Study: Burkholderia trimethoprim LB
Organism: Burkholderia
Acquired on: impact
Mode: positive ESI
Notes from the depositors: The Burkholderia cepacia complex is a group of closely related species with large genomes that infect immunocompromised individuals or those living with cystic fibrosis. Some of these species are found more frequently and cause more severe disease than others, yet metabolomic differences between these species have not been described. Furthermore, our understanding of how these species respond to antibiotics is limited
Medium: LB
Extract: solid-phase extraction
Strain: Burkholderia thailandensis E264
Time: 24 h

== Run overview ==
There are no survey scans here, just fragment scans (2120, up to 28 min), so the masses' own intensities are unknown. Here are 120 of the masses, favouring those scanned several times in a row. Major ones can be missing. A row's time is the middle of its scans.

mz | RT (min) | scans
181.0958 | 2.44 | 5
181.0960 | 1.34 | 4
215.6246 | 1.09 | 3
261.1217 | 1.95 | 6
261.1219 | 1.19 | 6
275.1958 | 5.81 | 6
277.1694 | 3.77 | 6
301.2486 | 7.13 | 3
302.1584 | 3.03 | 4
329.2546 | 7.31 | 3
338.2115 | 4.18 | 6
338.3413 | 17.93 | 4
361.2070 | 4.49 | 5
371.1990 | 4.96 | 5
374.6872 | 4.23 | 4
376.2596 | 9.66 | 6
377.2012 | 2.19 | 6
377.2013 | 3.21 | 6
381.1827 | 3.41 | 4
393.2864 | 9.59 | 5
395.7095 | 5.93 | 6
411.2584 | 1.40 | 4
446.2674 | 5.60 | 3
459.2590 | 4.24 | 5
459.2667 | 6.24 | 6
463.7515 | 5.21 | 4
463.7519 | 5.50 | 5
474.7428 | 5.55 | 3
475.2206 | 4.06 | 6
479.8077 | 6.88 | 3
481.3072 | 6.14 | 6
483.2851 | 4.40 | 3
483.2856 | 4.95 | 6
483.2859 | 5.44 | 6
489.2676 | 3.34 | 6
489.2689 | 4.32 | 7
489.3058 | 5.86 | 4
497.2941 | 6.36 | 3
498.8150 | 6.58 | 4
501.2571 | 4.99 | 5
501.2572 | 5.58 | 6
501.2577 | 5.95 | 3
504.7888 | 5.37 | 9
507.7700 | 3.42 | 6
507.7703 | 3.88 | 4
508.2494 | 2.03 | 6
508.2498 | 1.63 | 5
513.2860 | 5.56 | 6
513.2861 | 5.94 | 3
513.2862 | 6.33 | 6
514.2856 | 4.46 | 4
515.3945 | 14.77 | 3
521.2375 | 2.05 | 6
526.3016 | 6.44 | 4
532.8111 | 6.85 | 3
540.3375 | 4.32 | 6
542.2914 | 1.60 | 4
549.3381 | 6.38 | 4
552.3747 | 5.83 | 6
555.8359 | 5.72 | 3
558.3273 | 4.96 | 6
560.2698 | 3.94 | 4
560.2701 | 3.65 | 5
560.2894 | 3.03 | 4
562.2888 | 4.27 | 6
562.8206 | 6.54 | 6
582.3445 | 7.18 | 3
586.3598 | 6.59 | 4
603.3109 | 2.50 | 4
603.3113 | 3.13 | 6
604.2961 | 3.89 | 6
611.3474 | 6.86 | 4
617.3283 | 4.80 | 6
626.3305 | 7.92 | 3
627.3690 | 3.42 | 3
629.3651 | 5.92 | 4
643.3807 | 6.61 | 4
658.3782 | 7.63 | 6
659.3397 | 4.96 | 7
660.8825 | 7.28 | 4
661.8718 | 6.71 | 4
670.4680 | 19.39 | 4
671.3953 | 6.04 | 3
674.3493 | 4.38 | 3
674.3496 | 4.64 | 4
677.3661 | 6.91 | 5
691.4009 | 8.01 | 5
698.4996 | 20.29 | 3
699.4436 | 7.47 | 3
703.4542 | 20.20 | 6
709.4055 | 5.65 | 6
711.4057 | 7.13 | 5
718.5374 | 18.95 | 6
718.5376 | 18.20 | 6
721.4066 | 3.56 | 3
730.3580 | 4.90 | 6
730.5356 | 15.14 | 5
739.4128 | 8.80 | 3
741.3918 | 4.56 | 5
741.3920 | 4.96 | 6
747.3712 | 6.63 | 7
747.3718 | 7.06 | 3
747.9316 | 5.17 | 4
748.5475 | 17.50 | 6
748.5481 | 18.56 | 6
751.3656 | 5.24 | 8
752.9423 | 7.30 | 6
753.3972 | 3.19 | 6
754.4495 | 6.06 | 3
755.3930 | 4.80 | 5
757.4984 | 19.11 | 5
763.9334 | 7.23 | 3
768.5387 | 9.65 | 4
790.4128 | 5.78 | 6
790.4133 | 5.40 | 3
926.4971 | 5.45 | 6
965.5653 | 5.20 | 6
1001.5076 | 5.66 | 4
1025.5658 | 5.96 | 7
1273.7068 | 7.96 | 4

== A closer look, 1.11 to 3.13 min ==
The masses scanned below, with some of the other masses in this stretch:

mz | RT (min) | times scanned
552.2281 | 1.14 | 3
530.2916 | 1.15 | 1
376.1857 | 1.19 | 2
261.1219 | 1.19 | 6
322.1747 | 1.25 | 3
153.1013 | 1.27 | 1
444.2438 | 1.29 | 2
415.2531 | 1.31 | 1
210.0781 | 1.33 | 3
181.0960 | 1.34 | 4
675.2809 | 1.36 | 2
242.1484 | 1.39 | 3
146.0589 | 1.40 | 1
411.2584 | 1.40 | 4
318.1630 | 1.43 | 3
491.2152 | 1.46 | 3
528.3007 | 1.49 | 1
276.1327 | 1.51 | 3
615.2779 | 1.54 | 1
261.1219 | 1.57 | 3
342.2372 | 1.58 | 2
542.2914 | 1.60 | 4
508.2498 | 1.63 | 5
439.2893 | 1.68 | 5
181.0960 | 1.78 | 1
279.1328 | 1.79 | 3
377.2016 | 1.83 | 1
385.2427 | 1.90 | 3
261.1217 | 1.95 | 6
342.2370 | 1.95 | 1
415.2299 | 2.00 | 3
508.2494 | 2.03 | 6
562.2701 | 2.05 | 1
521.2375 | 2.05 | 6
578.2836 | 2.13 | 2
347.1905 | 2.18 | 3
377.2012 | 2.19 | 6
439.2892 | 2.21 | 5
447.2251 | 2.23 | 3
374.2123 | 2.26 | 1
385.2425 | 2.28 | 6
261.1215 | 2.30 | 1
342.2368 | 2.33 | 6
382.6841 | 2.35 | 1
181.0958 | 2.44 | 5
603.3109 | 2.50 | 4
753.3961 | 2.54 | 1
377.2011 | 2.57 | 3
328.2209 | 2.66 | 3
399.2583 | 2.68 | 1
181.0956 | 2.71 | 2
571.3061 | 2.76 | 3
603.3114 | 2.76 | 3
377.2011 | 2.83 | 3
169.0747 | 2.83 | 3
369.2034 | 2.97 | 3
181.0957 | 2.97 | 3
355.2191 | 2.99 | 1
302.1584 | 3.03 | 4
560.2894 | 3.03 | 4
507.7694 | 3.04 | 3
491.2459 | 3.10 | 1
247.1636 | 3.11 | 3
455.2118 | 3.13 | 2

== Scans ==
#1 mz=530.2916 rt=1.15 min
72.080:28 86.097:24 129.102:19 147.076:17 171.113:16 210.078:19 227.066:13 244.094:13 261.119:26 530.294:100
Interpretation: Low-mass fragments fit 86.097 C5H12N+, 72.080 C4H10N+. No formula scored well. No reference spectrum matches.

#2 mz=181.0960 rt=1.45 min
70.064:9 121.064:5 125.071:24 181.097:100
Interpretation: Tentative composition C9H13N2O2+. Possibly formed in the source.
Annotated peaks:
m/z 70.064 C4H8N+ (loss of C5H5NO2)
m/z 121.064 C8H9O+ (loss of CH4N2O)
m/z 125.071 C6H9N2O+ (loss of C3H4O)
m/z 181.097 C9H13N2O2+ (precursor)

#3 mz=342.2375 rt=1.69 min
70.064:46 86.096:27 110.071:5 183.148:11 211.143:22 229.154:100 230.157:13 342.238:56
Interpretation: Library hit: diprotin A; C17H31N3O4; [M+H]+; CCC(C)C(NC(=O)C1CCCN1C(=O)C(N)C(C)CC)C(=O)O. Stereochemistry is not determined.
Annotated peaks:
m/z 70.064 C4H8N+
m/z 86.096 C5H12N+
m/z 229.154 C11H21N2O3+ (loss of C6H11NO)
m/z 342.238 C17H32N3O4+ (precursor)

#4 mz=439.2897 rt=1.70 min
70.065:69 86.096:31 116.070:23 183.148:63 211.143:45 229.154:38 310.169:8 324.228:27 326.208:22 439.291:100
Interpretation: Ion C22H39N4O5+, likely [M+H]+ of C22H38N4O5; structure open.
Annotated peaks:
m/z 70.065 C4H8N+
m/z 86.096 C5H12N+
m/z 116.070 C5H10NO2+
m/z 229.154 C11H21N2O3+
m/z 324.228 C17H30N3O3+ (loss of C5H9NO2)
m/z 439.291 C22H39N4O5+ (precursor)
Structure candidates for C22H38N4O5 [M+H]+, most likely first:
CC(C)CC(N)C(=O)N1CCCC1C(=O)N1CCCC1C(=O)NC(CC(C)C)C(=O)O, p=0.04
CCC(C)C(NC(=O)C1CCCN1C(=O)C1CCCN1C(=O)C(N)CC(C)C)C(=O)O (in silico), p=0.04
CCC(C)C(N)C(=O)N1CCCC1C(=O)N1CCCC1C(=O)NC(C(=O)O)C(C)CC (in silico), p=0.03
CCC(C)C(N)C(=O)N1CCCC1C(=O)N1CCCC1C(=O)NC(CC(C)C)C(=O)O (in silico), p=0.03
other, p=0.86

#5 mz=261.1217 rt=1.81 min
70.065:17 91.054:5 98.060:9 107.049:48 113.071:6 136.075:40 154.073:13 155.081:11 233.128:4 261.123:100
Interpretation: [M+H]+, C14H16N2O3, O=C1C(Cc2ccc(O)cc2)N=C(O)C2CCCN12, cyclo(tyrosyl-prolyl) [level 2] Regioisomers cannot be ruled out by MS2.
Annotated peaks:
m/z 70.065 C4H8N+ pyrrolinium (proline/pyrrolidine immonium)
m/z 91.054 C7H7+ benzyl/tropylium
m/z 98.060 C5H8NO+ (loss of C9H9NO2)
m/z 107.049 C7H7O+ hydroxybenzyl
m/z 113.071 C5H9N2O+ (loss of C9H8O2)
m/z 136.075 C8H10NO+ tyrosine immonium
m/z 155.081 C7H11N2O2+ (piece *C1N=C(O)C2CCCN2C1=O)
m/z 233.128 C13H17N2O2+ (loss of CO)
m/z 261.123 C14H17N2O3+ (precursor)

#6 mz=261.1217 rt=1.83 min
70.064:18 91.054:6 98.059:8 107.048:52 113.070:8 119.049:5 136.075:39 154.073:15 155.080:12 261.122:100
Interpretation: cyclo(tyrosyl-prolyl), C14H16N2O3, [M+H]+, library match (level 2). SMILES O=C1C(Cc2ccc(O)cc2)N=C(O)C2CCCN12 Stereochemistry is not determined.
Annotated peaks:
m/z 70.064 C4H8N+ pyrrolinium (proline/pyrrolidine immonium)
m/z 91.054 C7H7+ benzyl/tropylium
m/z 98.059 C5H8NO+ (loss of C9H9NO2)
m/z 107.048 C7H7O+ hydroxybenzyl
m/z 113.070 C5H9N2O+ (loss of C9H8O2)
m/z 119.049 C8H7O+ (loss of C6H10N2O2)
m/z 136.075 C8H10NO+ tyrosine immonium
m/z 155.080 C7H11N2O2+ (piece *C1N=C(O)C2CCCN2C1=O)
m/z 261.122 C14H17N2O3+ (precursor)

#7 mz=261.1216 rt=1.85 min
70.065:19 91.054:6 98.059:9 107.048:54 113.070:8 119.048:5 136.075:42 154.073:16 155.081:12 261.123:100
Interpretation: Neutral formula C14H16N2O3 ([M+H]+); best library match cyclo(tyrosyl-prolyl), SMILES C1(O)=NC(Cc2ccc(O)cc2)C(=O)N2CCCC12.
Annotated peaks:
m/z 70.065 C4H8N+ pyrrolinium (proline/pyrrolidine immonium)
m/z 91.054 C7H7+ benzyl/tropylium
m/z 98.059 C5H8NO+ (loss of C9H9NO2)
m/z 107.048 C7H7O+ hydroxybenzyl
m/z 113.070 C5H9N2O+ (loss of C9H8O2)
m/z 119.048 C8H7O+ (loss of C6H10N2O2)
m/z 136.075 C8H10NO+ tyrosine immonium
m/z 155.081 C7H11N2O2+ (piece *C1N=C(O)C2CCCN2C1=O)
m/z 261.123 C14H17N2O3+ (precursor)

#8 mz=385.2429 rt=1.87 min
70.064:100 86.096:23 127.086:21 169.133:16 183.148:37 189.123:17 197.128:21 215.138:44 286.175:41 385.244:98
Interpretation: Ion C18H33N4O5+, likely [M+H]+ of C18H32N4O5; structure open.
Annotated peaks:
m/z 70.064 C4H8N+
m/z 86.096 C5H12N+
m/z 127.086 C6H11N2O+
m/z 169.133 C9H17N2O+
m/z 189.123 C8H17N2O3+ (loss of C10H16N2O2)
m/z 197.128 C10H17N2O2+ (loss of C8H16N2O3)
m/z 215.138 C10H19N2O3+ (loss of C8H14N2O2)
m/z 286.175 C13H24N3O4+ (loss of C5H9NO)
m/z 385.244 C18H33N4O5+ (precursor)

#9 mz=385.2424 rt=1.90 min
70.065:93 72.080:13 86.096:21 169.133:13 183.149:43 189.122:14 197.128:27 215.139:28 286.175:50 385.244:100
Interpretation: Ion C18H33N4O5+, likely [M+H]+ of C18H32N4O5; structure open.
Annotated peaks:
m/z 70.065 C4H8N+
m/z 72.080 C4H10N+
m/z 86.096 C5H12N+
m/z 169.133 C9H17N2O+
m/z 189.122 C8H17N2O3+ (loss of C10H16N2O2)
m/z 197.128 C10H17N2O2+ (loss of C8H16N2O3)
m/z 215.139 C10H19N2O3+ (loss of C8H14N2O2)
m/z 286.175 C13H24N3O4+ (loss of C5H9NO)
m/z 385.244 C18H33N4O5+ (precursor)

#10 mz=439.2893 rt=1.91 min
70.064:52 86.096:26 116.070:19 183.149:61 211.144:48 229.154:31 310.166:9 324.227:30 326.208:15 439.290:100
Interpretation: Ion C22H39N4O5+, likely [M+H]+ of C22H38N4O5; structure open. Likely class: Polypeptides.
Annotated peaks:
m/z 70.064 C4H8N+
m/z 86.096 C5H12N+
m/z 116.070 C5H10NO2+
m/z 229.154 C11H21N2O3+
m/z 310.166 C16H24NO5+ (loss of C6H15N3)
m/z 324.227 C17H30N3O3+ (loss of C5H9NO2)
m/z 439.290 C22H39N4O5+ (precursor)
Structure candidates for C22H38N4O5 [M+H]+, most likely first:
CC(C)CC(N)C(=O)N1CCCC1C(=O)N1CCCC1C(=O)NC(CC(C)C)C(=O)O, p=0.04
CCC(C)C(NC(=O)C1CCCN1C(=O)C1CCCN1C(=O)C(N)CC(C)C)C(=O)O (in silico), p=0.04
CCC(C)C(N)C(=O)N1CCCC1C(=O)N1CCCC1C(=O)NC(C(=O)O)C(C)CC (in silico), p=0.03
CCC(C)C(N)C(=O)N1CCCC1C(=O)N1CCCC1C(=O)NC(CC(C)C)C(=O)O (in silico), p=0.03
other, p=0.86

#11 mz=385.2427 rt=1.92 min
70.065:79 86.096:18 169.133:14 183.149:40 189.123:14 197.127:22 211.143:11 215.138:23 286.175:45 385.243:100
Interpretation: Ion C18H33N4O5+, likely [M+H]+ of C18H32N4O5; structure open.
Annotated peaks:
m/z 70.065 C4H8N+
m/z 86.096 C5H12N+
m/z 169.133 C9H17N2O+
m/z 189.123 C8H17N2O3+ (loss of C10H16N2O2)
m/z 197.127 C10H17N2O2+ (loss of C8H16N2O3)
m/z 215.138 C10H19N2O3+ (loss of C8H14N2O2)
m/z 286.175 C13H24N3O4+ (loss of C5H9NO)
m/z 385.243 C18H33N4O5+ (precursor)

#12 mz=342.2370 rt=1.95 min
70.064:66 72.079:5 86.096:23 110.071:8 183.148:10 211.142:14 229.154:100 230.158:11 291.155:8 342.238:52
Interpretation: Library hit: diprotin A; C17H31N3O4; [M+H]+; CCC(C)C(N)C(=O)N1CCCC1C(=O)NC(C(=O)O)C(C)CC. Isomers are not excluded.
Annotated peaks:
m/z 70.064 C4H8N+
m/z 72.079 C4H10N+
m/z 86.096 C5H12N+
m/z 229.154 C11H21N2O3+ (loss of C6H11NO)
m/z 342.238 C17H32N3O4+ (precursor)

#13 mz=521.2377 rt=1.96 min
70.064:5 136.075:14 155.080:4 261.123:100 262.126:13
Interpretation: Ion formula C28H33N4O6+; adduct and structure open.
Annotated peaks:
m/z 70.064 C4H8N+
m/z 136.075 C8H10NO+
m/z 155.080 C7H11N2O2+
m/z 261.123 C14H17N2O3+

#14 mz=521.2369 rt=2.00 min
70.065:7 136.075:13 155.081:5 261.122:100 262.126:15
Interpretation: Ion formula C28H33N4O6+; adduct and structure open. Likely class: Carboxylic acids and derivatives.
Annotated peaks:
m/z 70.065 C4H8N+
m/z 136.075 C8H10NO+
m/z 155.081 C7H11N2O2+
m/z 261.122 C14H17N2O3+

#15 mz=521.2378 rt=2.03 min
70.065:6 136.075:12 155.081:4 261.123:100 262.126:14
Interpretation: Ion formula C28H33N4O6+; adduct and structure open.
Annotated peaks:
m/z 70.065 C4H8N+
m/z 136.075 C8H10NO+
m/z 155.081 C7H11N2O2+
m/z 261.123 C14H17N2O3+

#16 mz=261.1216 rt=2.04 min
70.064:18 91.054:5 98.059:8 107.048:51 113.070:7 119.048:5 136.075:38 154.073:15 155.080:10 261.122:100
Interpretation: cyclo(tyrosyl-prolyl), C14H16N2O3, [M+H]+, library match (level 2). SMILES O=C1C(Cc2ccc(O)cc2)N=C(O)C2CCCN12.
Annotated peaks:
m/z 70.064 C4H8N+ pyrrolinium (proline/pyrrolidine immonium)
m/z 91.054 C7H7+ benzyl/tropylium
m/z 98.059 C5H8NO+ (loss of C9H9NO2)
m/z 107.048 C7H7O+ hydroxybenzyl
m/z 113.070 C5H9N2O+ (loss of C9H8O2)
m/z 119.048 C8H7O+ (loss of C6H10N2O2)
m/z 136.075 C8H10NO+ tyrosine immonium
m/z 155.080 C7H11N2O2+ (piece *C1N=C(O)C2CCCN2C1=O)

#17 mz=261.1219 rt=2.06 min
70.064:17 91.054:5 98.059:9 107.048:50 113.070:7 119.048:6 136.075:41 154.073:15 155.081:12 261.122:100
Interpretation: Putatively cyclo(tyrosyl-prolyl) (C14H16N2O3, [M+H]+): O=C1C(Cc2ccc(O)cc2)N=C(O)C2CCCN12.
Annotated peaks:
m/z 70.064 C4H8N+ pyrrolinium (proline/pyrrolidine immonium)
m/z 91.054 C7H7+ benzyl/tropylium
m/z 98.059 C5H8NO+ (loss of C9H9NO2)
m/z 107.048 C7H7O+ hydroxybenzyl
m/z 113.070 C5H9N2O+ (loss of C9H8O2)
m/z 119.048 C8H7O+ (loss of C6H10N2O2)
m/z 136.075 C8H10NO+ tyrosine immonium
m/z 155.081 C7H11N2O2+ (piece *C1N=C(O)C2CCCN2C1=O)
m/z 261.122 C14H17N2O3+ (precursor)

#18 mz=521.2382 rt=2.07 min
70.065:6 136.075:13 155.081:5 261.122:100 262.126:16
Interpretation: Ion formula C28H33N4O6+; adduct and structure open. Likely class: Carboxylic acids and derivatives.
Annotated peaks:
m/z 70.065 C4H8N+
m/z 136.075 C8H10NO+
m/z 155.081 C7H11N2O2+
m/z 261.122 C14H17N2O3+

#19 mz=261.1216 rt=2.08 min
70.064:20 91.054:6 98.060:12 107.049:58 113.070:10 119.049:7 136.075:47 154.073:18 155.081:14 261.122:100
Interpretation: Neutral formula C14H16N2O3 ([M+H]+); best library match cyclo(tyrosyl-prolyl), SMILES O=C1C(Cc2ccc(O)cc2)N=C(O)C2CCCN12.
Annotated peaks:
m/z 70.064 C4H8N+ pyrrolinium (proline/pyrrolidine immonium)
m/z 91.054 C7H7+ benzyl/tropylium
m/z 98.060 C5H8NO+ (loss of C9H9NO2)
m/z 107.049 C7H7O+ hydroxybenzyl
m/z 113.070 C5H9N2O+ (loss of C9H8O2)
m/z 119.049 C8H7O+ (loss of C6H10N2O2)
m/z 136.075 C8H10NO+ tyrosine immonium
m/z 155.081 C7H11N2O2+ (piece *C1N=C(O)C2CCCN2C1=O)
m/z 261.122 C14H17N2O3+ (precursor)

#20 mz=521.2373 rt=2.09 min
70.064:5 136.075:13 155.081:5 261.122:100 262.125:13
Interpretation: Ion formula C28H33N4O6+; adduct and structure open.
Annotated peaks:
m/z 70.064 C4H8N+
m/z 136.075 C8H10NO+
m/z 155.081 C7H11N2O2+
m/z 261.122 C14H17N2O3+

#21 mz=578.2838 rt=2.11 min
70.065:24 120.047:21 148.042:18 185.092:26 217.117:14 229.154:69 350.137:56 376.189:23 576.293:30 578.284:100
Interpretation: Ion C24H44N5O9S+, likely [M+H]+ of C24H43N5O9S; structure open.
Annotated peaks:
m/z 70.065 C4H8N+
m/z 120.047 C4H10NOS+
m/z 148.042 C5H10NO2S+
m/z 185.092 C8H13N2O3+
m/z 217.117 C9H17N2O4+
m/z 229.154 C11H21N2O3+
m/z 578.284 C24H44N5O9S+ (precursor)

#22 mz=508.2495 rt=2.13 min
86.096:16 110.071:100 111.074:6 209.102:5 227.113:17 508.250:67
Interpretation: Ion C22H34N7O7+, likely [M+H]+ of C22H33N7O7; structure open.
Annotated peaks:
m/z 86.096 C5H12N+
m/z 110.071 C5H8N3+
m/z 508.250 C22H34N7O7+ (precursor)
Structure candidates for C22H33N7O7 [M+H]+, most likely first:
CCC(C)C(NC(=O)CNC(=O)C1CCC(=O)N1)C(=O)NC(Cc1cnc[nH]1)C(=O)NC(C)C(=O)O (in silico), p=0.21
other, p=0.79

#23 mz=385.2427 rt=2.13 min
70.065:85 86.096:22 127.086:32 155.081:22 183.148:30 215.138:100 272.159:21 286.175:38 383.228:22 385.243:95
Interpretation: Ion C18H33N4O5+, likely [M+H]+ of C18H32N4O5; structure open. Likely class: Polypeptides.
Annotated peaks:
m/z 70.065 C4H8N+
m/z 86.096 C5H12N+
m/z 127.086 C6H11N2O+
m/z 155.081 C7H11N2O2+
m/z 215.138 C10H19N2O3+ (loss of C8H14N2O2)
m/z 272.159 C12H22N3O4+ (loss of C6H11NO)
m/z 286.175 C13H24N3O4+ (loss of C5H9NO)
m/z 385.243 C18H33N4O5+ (precursor)

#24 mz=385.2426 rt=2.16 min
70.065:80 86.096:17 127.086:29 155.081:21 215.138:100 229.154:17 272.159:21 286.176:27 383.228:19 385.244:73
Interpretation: Ion C18H33N4O5+, likely [M+H]+ of C18H32N4O5; structure open.
Annotated peaks:
m/z 70.065 C4H8N+
m/z 86.096 C5H12N+
m/z 127.086 C6H11N2O+
m/z 155.081 C7H11N2O2+
m/z 215.138 C10H19N2O3+ (loss of C8H14N2O2)
m/z 229.154 C11H21N2O3+ (loss of C7H12N2O2)
m/z 272.159 C12H22N3O4+ (loss of C6H11NO)
m/z 286.176 C13H24N3O4+ (loss of C5H9NO)
m/z 385.244 C18H33N4O5+ (precursor)

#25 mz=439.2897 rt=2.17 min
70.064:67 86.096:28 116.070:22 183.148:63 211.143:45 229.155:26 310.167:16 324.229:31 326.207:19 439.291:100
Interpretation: Ion C22H39N4O5+, likely [M+H]+ of C22H38N4O5; structure open. Likely class: Polypeptides.
Annotated peaks:
m/z 70.064 C4H8N+
m/z 86.096 C5H12N+
m/z 116.070 C5H10NO2+
m/z 229.155 C11H21N2O3+
m/z 310.167 C16H24NO5+ (loss of C6H15N3)
m/z 324.229 C17H30N3O3+ (loss of C5H9NO2)
m/z 439.291 C22H39N4O5+ (precursor)
Structure candidates for C22H38N4O5 [M+H]+, most likely first:
CC(C)CC(N)C(=O)N1CCCC1C(=O)N1CCCC1C(=O)NC(CC(C)C)C(=O)O, p=0.04
CCC(C)C(NC(=O)C1CCCN1C(=O)C1CCCN1C(=O)C(N)CC(C)C)C(=O)O (in silico), p=0.04
CCC(C)C(N)C(=O)N1CCCC1C(=O)N1CCCC1C(=O)NC(C(=O)O)C(C)CC (in silico), p=0.03
CCC(C)C(N)C(=O)N1CCCC1C(=O)N1CCCC1C(=O)NC(CC(C)C)C(=O)O (in silico), p=0.03
other, p=0.86

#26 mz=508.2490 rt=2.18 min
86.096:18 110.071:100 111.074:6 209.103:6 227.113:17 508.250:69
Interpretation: Ion C22H34N7O7+, likely [M+H]+ of C22H33N7O7; structure open.
Annotated peaks:
m/z 86.096 C5H12N+
m/z 110.071 C5H8N3+
m/z 508.250 C22H34N7O7+ (precursor)
Structure candidates for C22H33N7O7 [M+H]+, most likely first:
CCC(C)C(NC(=O)CNC(=O)C1CCC(=O)N1)C(=O)NC(Cc1cnc[nH]1)C(=O)NC(C)C(=O)O (in silico), p=0.21
other, p=0.79

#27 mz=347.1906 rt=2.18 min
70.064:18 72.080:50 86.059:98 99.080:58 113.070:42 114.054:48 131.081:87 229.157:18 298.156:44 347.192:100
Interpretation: Ion formula C17H28N2NaO4+; adduct and structure open. Another ion of the same compound would help confirm this.
Annotated peaks:
m/z 70.064 C4H8N+
m/z 72.080 C4H10N+
m/z 86.059 C4H8NO+
m/z 99.080 C6H11O+
m/z 131.081 C5H11N2O2+
m/z 347.192 C17H28N2NaO4+ (precursor)

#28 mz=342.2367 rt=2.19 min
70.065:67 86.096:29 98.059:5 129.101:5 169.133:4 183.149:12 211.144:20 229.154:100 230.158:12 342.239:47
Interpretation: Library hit: diprotin A; C17H31N3O4; [M+H]+; CCC(C)C(N)C(=O)N1CCCC1C(=O)NC(C(=O)O)C(C)CC. Isomers are not excluded.
Annotated peaks:
m/z 70.065 C4H8N+
m/z 86.096 C5H12N+
m/z 98.059 C5H8NO+
m/z 129.101 C6H13N2O+
m/z 229.154 C11H21N2O3+ (loss of C6H11NO)
m/z 342.239 C17H32N3O4+ (precursor)

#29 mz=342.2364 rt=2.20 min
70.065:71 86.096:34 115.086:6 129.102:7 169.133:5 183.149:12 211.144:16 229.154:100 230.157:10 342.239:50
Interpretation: Ion C17H32N3O4+, likely [M+H]+ of C17H31N3O4; structure open.
Annotated peaks:
m/z 70.065 C4H8N+
m/z 86.096 C5H12N+
m/z 115.086 C5H11N2O+
m/z 129.102 C6H13N2O+
m/z 169.133 C9H17N2O+ (loss of C8H15NO3)
m/z 229.154 C11H21N2O3+ (loss of C6H11NO)
m/z 342.239 C17H32N3O4+ (precursor)
Structure candidates for C17H31N3O4 [M+H]+, most likely first:
diprotin A, CCC(C)C(N)C(=O)N1CCCC1C(=O)NC(C(=O)O)C(C)CC, p=0.19
Leu-Pro-Ile, CCC(C)C(NC(=O)C1CCCN1C(=O)C(N)CC(C)C)C(=O)O, p=0.05
Ile-Pro-Leu, CCC(C)C(N)C(=O)N1CCCC1C(=O)NC(CC(C)C)C(=O)O, p=0.04
other, p=0.72

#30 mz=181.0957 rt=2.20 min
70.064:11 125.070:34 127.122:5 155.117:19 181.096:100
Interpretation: Ion formula C9H13N2O2+; adduct and structure open. Possibly formed in the source.
Annotated peaks:
m/z 70.064 C4H8N+ (loss of C5H5NO2)
m/z 125.070 C6H9N2O+ (loss of C3H4O)
m/z 181.096 C9H13N2O2+ (precursor)

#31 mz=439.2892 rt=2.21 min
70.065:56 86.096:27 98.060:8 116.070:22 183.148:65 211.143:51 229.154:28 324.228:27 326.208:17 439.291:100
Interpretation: Ion C22H39N4O5+, likely [M+H]+ of C22H38N4O5; structure open.
Annotated peaks:
m/z 70.065 C4H8N+
m/z 86.096 C5H12N+
m/z 98.060 C5H8NO+
m/z 116.070 C5H10NO2+
m/z 229.154 C11H21N2O3+
m/z 324.228 C17H30N3O3+ (loss of C5H9NO2)
m/z 439.291 C22H39N4O5+ (precursor)
Structure candidates for C22H38N4O5 [M+H]+, most likely first:
CC(C)CC(N)C(=O)N1CCCC1C(=O)N1CCCC1C(=O)NC(CC(C)C)C(=O)O, p=0.04
CCC(C)C(NC(=O)C1CCCN1C(=O)C1CCCN1C(=O)C(N)CC(C)C)C(=O)O (in silico), p=0.04
CCC(C)C(N)C(=O)N1CCCC1C(=O)N1CCCC1C(=O)NC(C(=O)O)C(C)CC (in silico), p=0.03
CCC(C)C(N)C(=O)N1CCCC1C(=O)N1CCCC1C(=O)NC(CC(C)C)C(=O)O (in silico), p=0.03
other, p=0.86

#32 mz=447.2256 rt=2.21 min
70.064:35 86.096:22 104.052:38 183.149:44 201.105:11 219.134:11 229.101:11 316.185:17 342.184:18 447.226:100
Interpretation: Ion C19H35N4O6S+, likely [M+H]+ of C19H34N4O6S; structure open.
Annotated peaks:
m/z 70.064 C4H8N+
m/z 86.096 C5H12N+
m/z 104.052 C4H10NS+
m/z 201.105 C9H17N2OS+
m/z 219.134 C9H19N2O4+
m/z 447.226 C19H35N4O6S+ (precursor)
Structure candidates for C19H34N4O6S [M+H]+, most likely first:
CCC(C)C(NC(=O)C1CCCN1C(=O)C(N)CCSC)C(=O)NC(CO)C(=O)O (in silico), p=0.08
CSCCC(N)C(=O)N1CCCC1C(=O)NC(CC(C)C)C(=O)NC(CO)C(=O)O (in silico), p=0.06
other, p=0.86

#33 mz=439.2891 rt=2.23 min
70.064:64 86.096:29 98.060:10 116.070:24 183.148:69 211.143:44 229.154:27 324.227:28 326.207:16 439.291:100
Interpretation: Ion C22H39N4O5+, likely [M+H]+ of C22H38N4O5; structure open. Likely class: Polypeptides.
Annotated peaks:
m/z 70.064 C4H8N+
m/z 86.096 C5H12N+
m/z 98.060 C5H8NO+
m/z 116.070 C5H10NO2+
m/z 229.154 C11H21N2O3+
m/z 324.227 C17H30N3O3+ (loss of C5H9NO2)
m/z 326.207 C16H28N3O4+ (loss of C6H11NO)
m/z 439.291 C22H39N4O5+ (precursor)
Structure candidates for C22H38N4O5 [M+H]+, most likely first:
CC(C)CC(N)C(=O)N1CCCC1C(=O)N1CCCC1C(=O)NC(CC(C)C)C(=O)O, p=0.04
CCC(C)C(NC(=O)C1CCCN1C(=O)C1CCCN1C(=O)C(N)CC(C)C)C(=O)O (in silico), p=0.04
CCC(C)C(N)C(=O)N1CCCC1C(=O)N1CCCC1C(=O)NC(C(=O)O)C(C)CC (in silico), p=0.03
CCC(C)C(N)C(=O)N1CCCC1C(=O)N1CCCC1C(=O)NC(CC(C)C)C(=O)O (in silico), p=0.03
other, p=0.86

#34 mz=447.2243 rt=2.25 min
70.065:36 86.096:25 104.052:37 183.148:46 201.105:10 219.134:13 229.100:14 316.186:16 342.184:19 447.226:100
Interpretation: Ion C19H35N4O6S+, likely [M+H]+ of C19H34N4O6S; structure open.
Annotated peaks:
m/z 70.065 C4H8N+
m/z 86.096 C5H12N+
m/z 104.052 C4H10NS+
m/z 201.105 C9H17N2OS+
m/z 219.134 C9H19N2O4+
m/z 447.226 C19H35N4O6S+ (precursor)
Structure candidates for C19H34N4O6S [M+H]+, most likely first:
CCC(C)C(NC(=O)C1CCCN1C(=O)C(N)CCSC)C(=O)NC(CO)C(=O)O (in silico), p=0.08
CSCCC(N)C(=O)N1CCCC1C(=O)NC(CC(C)C)C(=O)NC(CO)C(=O)O (in silico), p=0.06
other, p=0.86

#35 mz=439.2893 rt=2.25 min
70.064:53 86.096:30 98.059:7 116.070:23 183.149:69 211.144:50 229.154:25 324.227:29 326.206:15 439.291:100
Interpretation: Ion C22H39N4O5+, likely [M+H]+ of C22H38N4O5; structure open. Likely class: Polypeptides.
Annotated peaks:
m/z 70.064 C4H8N+
m/z 86.096 C5H12N+
m/z 98.059 C5H8NO+
m/z 116.070 C5H10NO2+
m/z 229.154 C11H21N2O3+
m/z 324.227 C17H30N3O3+ (loss of C5H9NO2)
m/z 326.206 C16H28N3O4+ (loss of C6H11NO)
m/z 439.291 C22H39N4O5+ (precursor)
Structure candidates for C22H38N4O5 [M+H]+, most likely first:
CC(C)CC(N)C(=O)N1CCCC1C(=O)N1CCCC1C(=O)NC(CC(C)C)C(=O)O, p=0.04
CCC(C)C(NC(=O)C1CCCN1C(=O)C1CCCN1C(=O)C(N)CC(C)C)C(=O)O (in silico), p=0.04
CCC(C)C(N)C(=O)N1CCCC1C(=O)N1CCCC1C(=O)NC(C(=O)O)C(C)CC (in silico), p=0.03
CCC(C)C(N)C(=O)N1CCCC1C(=O)N1CCCC1C(=O)NC(CC(C)C)C(=O)O (in silico), p=0.03
other, p=0.86

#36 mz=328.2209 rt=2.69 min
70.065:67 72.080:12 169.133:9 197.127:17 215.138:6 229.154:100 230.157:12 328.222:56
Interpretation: [M+H]+ of C16H29N3O4; a weak lead is Diprotin B, CC(C)CC(NC(=O)C1CCCN1C(=O)C(N)C(C)C)C(=O)O or something close to it.
Annotated peaks:
m/z 70.065 C4H8N+
m/z 72.080 C4H10N+
m/z 169.133 C9H17N2O+ (loss of C7H13NO3)
m/z 197.127 C10H17N2O2+ (loss of C6H13NO2)
m/z 215.138 C10H19N2O3+ (loss of C6H11NO)
m/z 229.154 C11H21N2O3+ (loss of C5H9NO)
m/z 328.222 C16H30N3O4+ (precursor)
Structure candidates for C16H29N3O4 [M+H]+, most likely first:
Diprotin B, CC(C)CC(NC(=O)C1CCCN1C(=O)C(N)C(C)C)C(=O)O, p=0.30
CCC(C)C(NC(=O)C1CCCN1C(=O)C(N)C(C)C)C(=O)O, p=0.11
other, p=0.59

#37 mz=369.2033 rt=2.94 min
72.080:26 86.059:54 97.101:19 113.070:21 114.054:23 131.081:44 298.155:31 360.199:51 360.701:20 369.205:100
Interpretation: Low-mass fragments fit 97.101 C7H13+, 86.059 C4H8NO+, 72.080 C4H10N+. No formula scored well. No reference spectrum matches.

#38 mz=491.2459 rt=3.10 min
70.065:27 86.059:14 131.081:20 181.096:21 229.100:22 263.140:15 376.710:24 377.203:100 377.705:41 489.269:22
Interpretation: Low-mass fragments fit 86.059 C4H8NO+, 70.065 C4H8N+. No formula scored well. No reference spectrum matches.

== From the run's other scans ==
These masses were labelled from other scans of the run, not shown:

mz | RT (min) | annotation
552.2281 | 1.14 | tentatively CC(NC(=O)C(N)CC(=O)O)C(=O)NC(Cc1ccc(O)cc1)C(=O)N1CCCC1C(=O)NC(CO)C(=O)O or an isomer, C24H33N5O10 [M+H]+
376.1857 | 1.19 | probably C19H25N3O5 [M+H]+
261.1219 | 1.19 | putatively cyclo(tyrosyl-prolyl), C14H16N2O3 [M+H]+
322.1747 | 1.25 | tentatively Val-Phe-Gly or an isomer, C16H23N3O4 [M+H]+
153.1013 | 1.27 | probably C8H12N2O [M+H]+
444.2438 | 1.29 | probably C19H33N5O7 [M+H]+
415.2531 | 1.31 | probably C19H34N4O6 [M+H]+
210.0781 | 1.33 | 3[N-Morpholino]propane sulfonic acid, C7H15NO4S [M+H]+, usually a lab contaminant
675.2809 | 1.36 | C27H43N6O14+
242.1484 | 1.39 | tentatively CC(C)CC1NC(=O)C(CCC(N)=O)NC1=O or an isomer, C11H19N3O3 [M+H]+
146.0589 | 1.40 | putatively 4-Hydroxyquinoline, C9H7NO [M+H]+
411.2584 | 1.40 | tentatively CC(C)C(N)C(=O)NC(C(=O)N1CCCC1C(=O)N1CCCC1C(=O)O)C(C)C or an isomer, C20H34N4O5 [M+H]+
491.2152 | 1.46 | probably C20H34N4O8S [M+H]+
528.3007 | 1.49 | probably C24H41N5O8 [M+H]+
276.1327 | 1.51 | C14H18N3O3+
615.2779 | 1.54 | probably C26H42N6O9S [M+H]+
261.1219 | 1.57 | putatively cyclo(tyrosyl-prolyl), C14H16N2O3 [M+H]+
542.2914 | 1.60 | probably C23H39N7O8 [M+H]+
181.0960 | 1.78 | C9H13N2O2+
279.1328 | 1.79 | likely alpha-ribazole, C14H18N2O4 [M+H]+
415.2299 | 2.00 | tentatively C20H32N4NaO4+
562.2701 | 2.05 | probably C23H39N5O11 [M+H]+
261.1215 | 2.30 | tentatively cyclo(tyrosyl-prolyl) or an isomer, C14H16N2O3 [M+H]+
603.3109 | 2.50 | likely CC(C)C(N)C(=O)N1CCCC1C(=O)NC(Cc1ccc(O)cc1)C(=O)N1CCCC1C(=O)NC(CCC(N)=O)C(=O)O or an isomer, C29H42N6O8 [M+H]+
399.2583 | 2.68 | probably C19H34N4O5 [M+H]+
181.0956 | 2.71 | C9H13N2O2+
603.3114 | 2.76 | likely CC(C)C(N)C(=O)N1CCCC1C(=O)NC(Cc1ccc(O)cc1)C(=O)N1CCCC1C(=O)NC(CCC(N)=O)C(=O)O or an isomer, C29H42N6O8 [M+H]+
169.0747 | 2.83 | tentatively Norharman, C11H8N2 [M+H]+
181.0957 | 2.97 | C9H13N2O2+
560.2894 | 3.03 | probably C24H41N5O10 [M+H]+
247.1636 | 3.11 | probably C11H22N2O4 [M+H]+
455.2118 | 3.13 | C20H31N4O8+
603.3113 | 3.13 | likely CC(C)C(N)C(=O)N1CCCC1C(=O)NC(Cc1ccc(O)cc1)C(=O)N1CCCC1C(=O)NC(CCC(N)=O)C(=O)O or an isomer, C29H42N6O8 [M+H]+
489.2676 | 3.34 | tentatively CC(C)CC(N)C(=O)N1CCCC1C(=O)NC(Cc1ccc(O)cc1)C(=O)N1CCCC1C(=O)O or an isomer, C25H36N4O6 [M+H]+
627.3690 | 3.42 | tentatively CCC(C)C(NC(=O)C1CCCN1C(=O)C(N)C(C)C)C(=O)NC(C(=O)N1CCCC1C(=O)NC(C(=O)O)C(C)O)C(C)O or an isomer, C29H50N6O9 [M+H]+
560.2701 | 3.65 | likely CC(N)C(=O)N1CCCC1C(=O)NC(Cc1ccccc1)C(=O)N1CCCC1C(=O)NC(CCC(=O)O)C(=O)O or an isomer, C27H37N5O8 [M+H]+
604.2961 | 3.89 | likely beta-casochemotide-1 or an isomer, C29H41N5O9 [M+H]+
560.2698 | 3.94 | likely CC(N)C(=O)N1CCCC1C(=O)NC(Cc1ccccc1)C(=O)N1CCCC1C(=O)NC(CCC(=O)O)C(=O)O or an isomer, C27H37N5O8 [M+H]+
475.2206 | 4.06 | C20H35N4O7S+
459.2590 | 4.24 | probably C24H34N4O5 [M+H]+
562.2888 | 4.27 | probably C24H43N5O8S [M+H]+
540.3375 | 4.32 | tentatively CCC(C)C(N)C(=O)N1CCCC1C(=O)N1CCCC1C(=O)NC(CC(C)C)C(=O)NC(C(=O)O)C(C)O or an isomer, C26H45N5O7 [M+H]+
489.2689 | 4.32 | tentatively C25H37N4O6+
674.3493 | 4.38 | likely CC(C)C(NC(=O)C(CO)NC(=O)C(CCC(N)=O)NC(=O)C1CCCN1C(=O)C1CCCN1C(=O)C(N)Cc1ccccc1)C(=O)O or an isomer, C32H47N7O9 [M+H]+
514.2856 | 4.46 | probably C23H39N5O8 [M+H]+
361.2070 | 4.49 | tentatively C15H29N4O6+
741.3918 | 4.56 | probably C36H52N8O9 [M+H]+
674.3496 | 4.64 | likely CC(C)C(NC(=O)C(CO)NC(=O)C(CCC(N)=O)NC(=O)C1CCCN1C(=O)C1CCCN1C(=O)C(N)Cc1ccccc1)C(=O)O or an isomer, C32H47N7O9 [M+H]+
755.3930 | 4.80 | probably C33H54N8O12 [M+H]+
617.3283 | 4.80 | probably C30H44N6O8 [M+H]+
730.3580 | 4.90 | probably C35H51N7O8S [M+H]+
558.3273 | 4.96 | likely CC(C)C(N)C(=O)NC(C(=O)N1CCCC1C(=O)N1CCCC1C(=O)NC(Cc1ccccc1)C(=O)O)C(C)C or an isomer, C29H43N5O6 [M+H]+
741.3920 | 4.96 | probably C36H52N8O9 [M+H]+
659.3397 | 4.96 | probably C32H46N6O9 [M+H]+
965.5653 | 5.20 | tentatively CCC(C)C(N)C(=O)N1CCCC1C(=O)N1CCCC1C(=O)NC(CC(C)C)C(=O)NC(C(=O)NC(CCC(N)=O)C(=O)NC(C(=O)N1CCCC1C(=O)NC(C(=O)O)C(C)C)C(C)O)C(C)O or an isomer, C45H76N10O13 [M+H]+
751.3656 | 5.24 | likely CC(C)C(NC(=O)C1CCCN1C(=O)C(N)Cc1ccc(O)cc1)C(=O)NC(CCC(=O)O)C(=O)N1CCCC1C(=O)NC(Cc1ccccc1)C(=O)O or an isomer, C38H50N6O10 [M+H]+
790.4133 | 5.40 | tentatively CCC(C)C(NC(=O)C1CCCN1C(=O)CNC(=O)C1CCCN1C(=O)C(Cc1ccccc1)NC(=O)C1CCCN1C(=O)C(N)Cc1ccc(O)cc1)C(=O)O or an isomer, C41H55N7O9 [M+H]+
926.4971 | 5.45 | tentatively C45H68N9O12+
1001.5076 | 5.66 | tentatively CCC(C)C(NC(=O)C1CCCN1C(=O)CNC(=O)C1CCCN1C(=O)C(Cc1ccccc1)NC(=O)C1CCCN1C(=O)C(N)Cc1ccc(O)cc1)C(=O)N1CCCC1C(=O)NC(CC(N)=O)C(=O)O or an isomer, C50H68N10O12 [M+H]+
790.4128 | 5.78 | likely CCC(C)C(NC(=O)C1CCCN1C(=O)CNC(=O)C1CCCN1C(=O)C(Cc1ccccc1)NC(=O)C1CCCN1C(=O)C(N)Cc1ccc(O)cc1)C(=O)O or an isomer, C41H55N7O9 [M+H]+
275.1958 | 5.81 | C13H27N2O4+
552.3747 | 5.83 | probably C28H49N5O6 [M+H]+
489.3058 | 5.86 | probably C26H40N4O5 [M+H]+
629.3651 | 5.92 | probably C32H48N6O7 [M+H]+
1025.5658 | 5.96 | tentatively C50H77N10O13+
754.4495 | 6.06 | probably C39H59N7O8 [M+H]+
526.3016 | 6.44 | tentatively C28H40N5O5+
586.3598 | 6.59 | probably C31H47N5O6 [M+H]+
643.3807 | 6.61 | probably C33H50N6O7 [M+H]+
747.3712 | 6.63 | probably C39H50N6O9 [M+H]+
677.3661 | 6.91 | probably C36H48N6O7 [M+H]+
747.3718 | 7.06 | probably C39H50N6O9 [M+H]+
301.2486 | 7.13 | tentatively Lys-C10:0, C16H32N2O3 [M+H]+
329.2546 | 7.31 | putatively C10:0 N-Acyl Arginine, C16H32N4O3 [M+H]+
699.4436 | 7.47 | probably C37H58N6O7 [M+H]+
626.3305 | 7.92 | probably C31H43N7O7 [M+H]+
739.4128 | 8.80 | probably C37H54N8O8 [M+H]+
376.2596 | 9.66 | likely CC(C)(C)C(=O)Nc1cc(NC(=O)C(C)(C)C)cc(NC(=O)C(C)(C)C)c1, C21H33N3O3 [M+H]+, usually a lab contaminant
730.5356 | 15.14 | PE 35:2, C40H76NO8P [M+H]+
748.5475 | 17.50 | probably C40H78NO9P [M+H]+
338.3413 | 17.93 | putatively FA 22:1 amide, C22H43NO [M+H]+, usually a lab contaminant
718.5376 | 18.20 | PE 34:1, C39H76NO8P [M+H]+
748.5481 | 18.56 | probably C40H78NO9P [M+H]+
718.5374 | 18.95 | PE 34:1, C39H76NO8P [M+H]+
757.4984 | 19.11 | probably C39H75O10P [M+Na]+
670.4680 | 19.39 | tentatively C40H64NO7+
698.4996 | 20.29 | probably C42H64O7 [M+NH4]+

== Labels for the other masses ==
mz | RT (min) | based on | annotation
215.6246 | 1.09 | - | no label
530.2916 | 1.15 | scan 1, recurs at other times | no label (perhaps background, or a peak's tail)
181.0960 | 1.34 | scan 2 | tentatively C9H13N2O2+
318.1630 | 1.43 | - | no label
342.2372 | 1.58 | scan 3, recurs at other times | putatively diprotin A or an isomer, C17H31N3O4 [M+H]+ (perhaps background, or a peak's tail)
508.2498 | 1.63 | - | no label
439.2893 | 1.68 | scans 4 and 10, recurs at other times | probably C22H38N4O5 [M+H]+ (perhaps background, or a peak's tail)
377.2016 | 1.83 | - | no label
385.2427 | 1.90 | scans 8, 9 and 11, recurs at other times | probably C18H32N4O5 [M+H]+ (perhaps background, or a peak's tail)
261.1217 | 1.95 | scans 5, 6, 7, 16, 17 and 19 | putatively cyclo(tyrosyl-prolyl), C14H16N2O3 [M+H]+
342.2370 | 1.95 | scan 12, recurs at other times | putatively diprotin A or an isomer, C17H31N3O4 [M+H]+ (perhaps background, or a peak's tail)
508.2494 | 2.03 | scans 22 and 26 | probably C22H33N7O7 [M+H]+
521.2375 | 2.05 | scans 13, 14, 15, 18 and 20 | C28H33N4O6+
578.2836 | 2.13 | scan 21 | probably C24H43N5O9S [M+H]+
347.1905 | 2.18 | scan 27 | probably C17H28N2NaO4+
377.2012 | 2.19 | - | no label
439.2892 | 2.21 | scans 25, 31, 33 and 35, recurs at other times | probably C22H38N4O5 [M+H]+ (perhaps background, or a peak's tail)
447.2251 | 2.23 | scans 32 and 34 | probably C19H34N4O6S [M+H]+
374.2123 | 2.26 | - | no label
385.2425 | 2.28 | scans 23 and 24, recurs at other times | probably C18H32N4O5 [M+H]+ (perhaps background, or a peak's tail)
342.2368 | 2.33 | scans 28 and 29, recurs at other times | putatively diprotin A or an isomer, C17H31N3O4 [M+H]+ (perhaps background, or a peak's tail)
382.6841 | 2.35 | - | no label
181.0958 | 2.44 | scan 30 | C9H13N2O2+
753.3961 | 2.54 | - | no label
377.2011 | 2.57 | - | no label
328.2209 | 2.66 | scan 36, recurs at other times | tentatively Diprotin B or an isomer, C16H29N3O4 [M+H]+ (perhaps background, or a peak's tail)
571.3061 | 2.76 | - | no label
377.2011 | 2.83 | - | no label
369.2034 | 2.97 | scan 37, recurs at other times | no label (perhaps background, or a peak's tail)
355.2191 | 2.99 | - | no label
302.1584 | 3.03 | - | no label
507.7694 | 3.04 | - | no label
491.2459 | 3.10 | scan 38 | no label
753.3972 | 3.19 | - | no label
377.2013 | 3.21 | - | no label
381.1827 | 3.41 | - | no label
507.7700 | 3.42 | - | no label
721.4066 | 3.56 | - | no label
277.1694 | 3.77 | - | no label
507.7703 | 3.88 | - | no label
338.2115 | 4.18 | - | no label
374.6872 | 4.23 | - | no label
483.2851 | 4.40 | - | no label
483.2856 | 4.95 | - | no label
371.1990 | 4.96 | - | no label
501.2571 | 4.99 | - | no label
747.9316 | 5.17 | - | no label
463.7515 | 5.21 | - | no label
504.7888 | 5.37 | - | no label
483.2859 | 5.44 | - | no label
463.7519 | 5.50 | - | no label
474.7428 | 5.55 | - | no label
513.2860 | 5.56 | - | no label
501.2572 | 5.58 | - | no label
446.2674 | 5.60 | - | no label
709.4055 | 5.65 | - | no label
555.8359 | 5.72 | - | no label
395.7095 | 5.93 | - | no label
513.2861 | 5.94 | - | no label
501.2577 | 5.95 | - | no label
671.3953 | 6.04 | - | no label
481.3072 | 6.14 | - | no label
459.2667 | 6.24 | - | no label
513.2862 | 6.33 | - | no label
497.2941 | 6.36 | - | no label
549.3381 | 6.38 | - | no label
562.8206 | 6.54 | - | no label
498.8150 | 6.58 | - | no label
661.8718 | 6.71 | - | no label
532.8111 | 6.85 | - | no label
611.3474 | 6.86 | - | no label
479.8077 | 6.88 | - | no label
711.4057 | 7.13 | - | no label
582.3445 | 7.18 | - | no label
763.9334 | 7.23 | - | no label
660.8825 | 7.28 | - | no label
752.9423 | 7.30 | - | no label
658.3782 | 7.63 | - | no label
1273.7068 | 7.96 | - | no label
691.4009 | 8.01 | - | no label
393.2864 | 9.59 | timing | probably [M+NH4]+ of the molecule that gives 376.2596 (C21H33N3O3), usually a lab contaminant
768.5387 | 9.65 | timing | probably [2M+NH4]+ of the molecule that gives 376.2596 (C21H33N3O3), usually a lab contaminant
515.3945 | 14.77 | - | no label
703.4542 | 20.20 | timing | probably [M+Na]+ of the molecule that gives 698.4996 (C42H64O7)

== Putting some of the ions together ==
- At 9.66 min, 3 masses probably come from one molecule, likely CC(C)(C)C(=O)Nc1cc(NC(=O)C(C)(C)C)cc(NC(=O)C(C)(C)C)c1 (C21H33N3O3), usually a lab contaminant: 376.2596 [M+H]+, 393.2864 [M+NH4]+ and 768.5387 [2M+NH4]+.
- At 20.29 min, 2 masses probably come from one molecule, C42H64O7: 698.4996 [M+NH4]+ and 703.4542 [M+Na]+.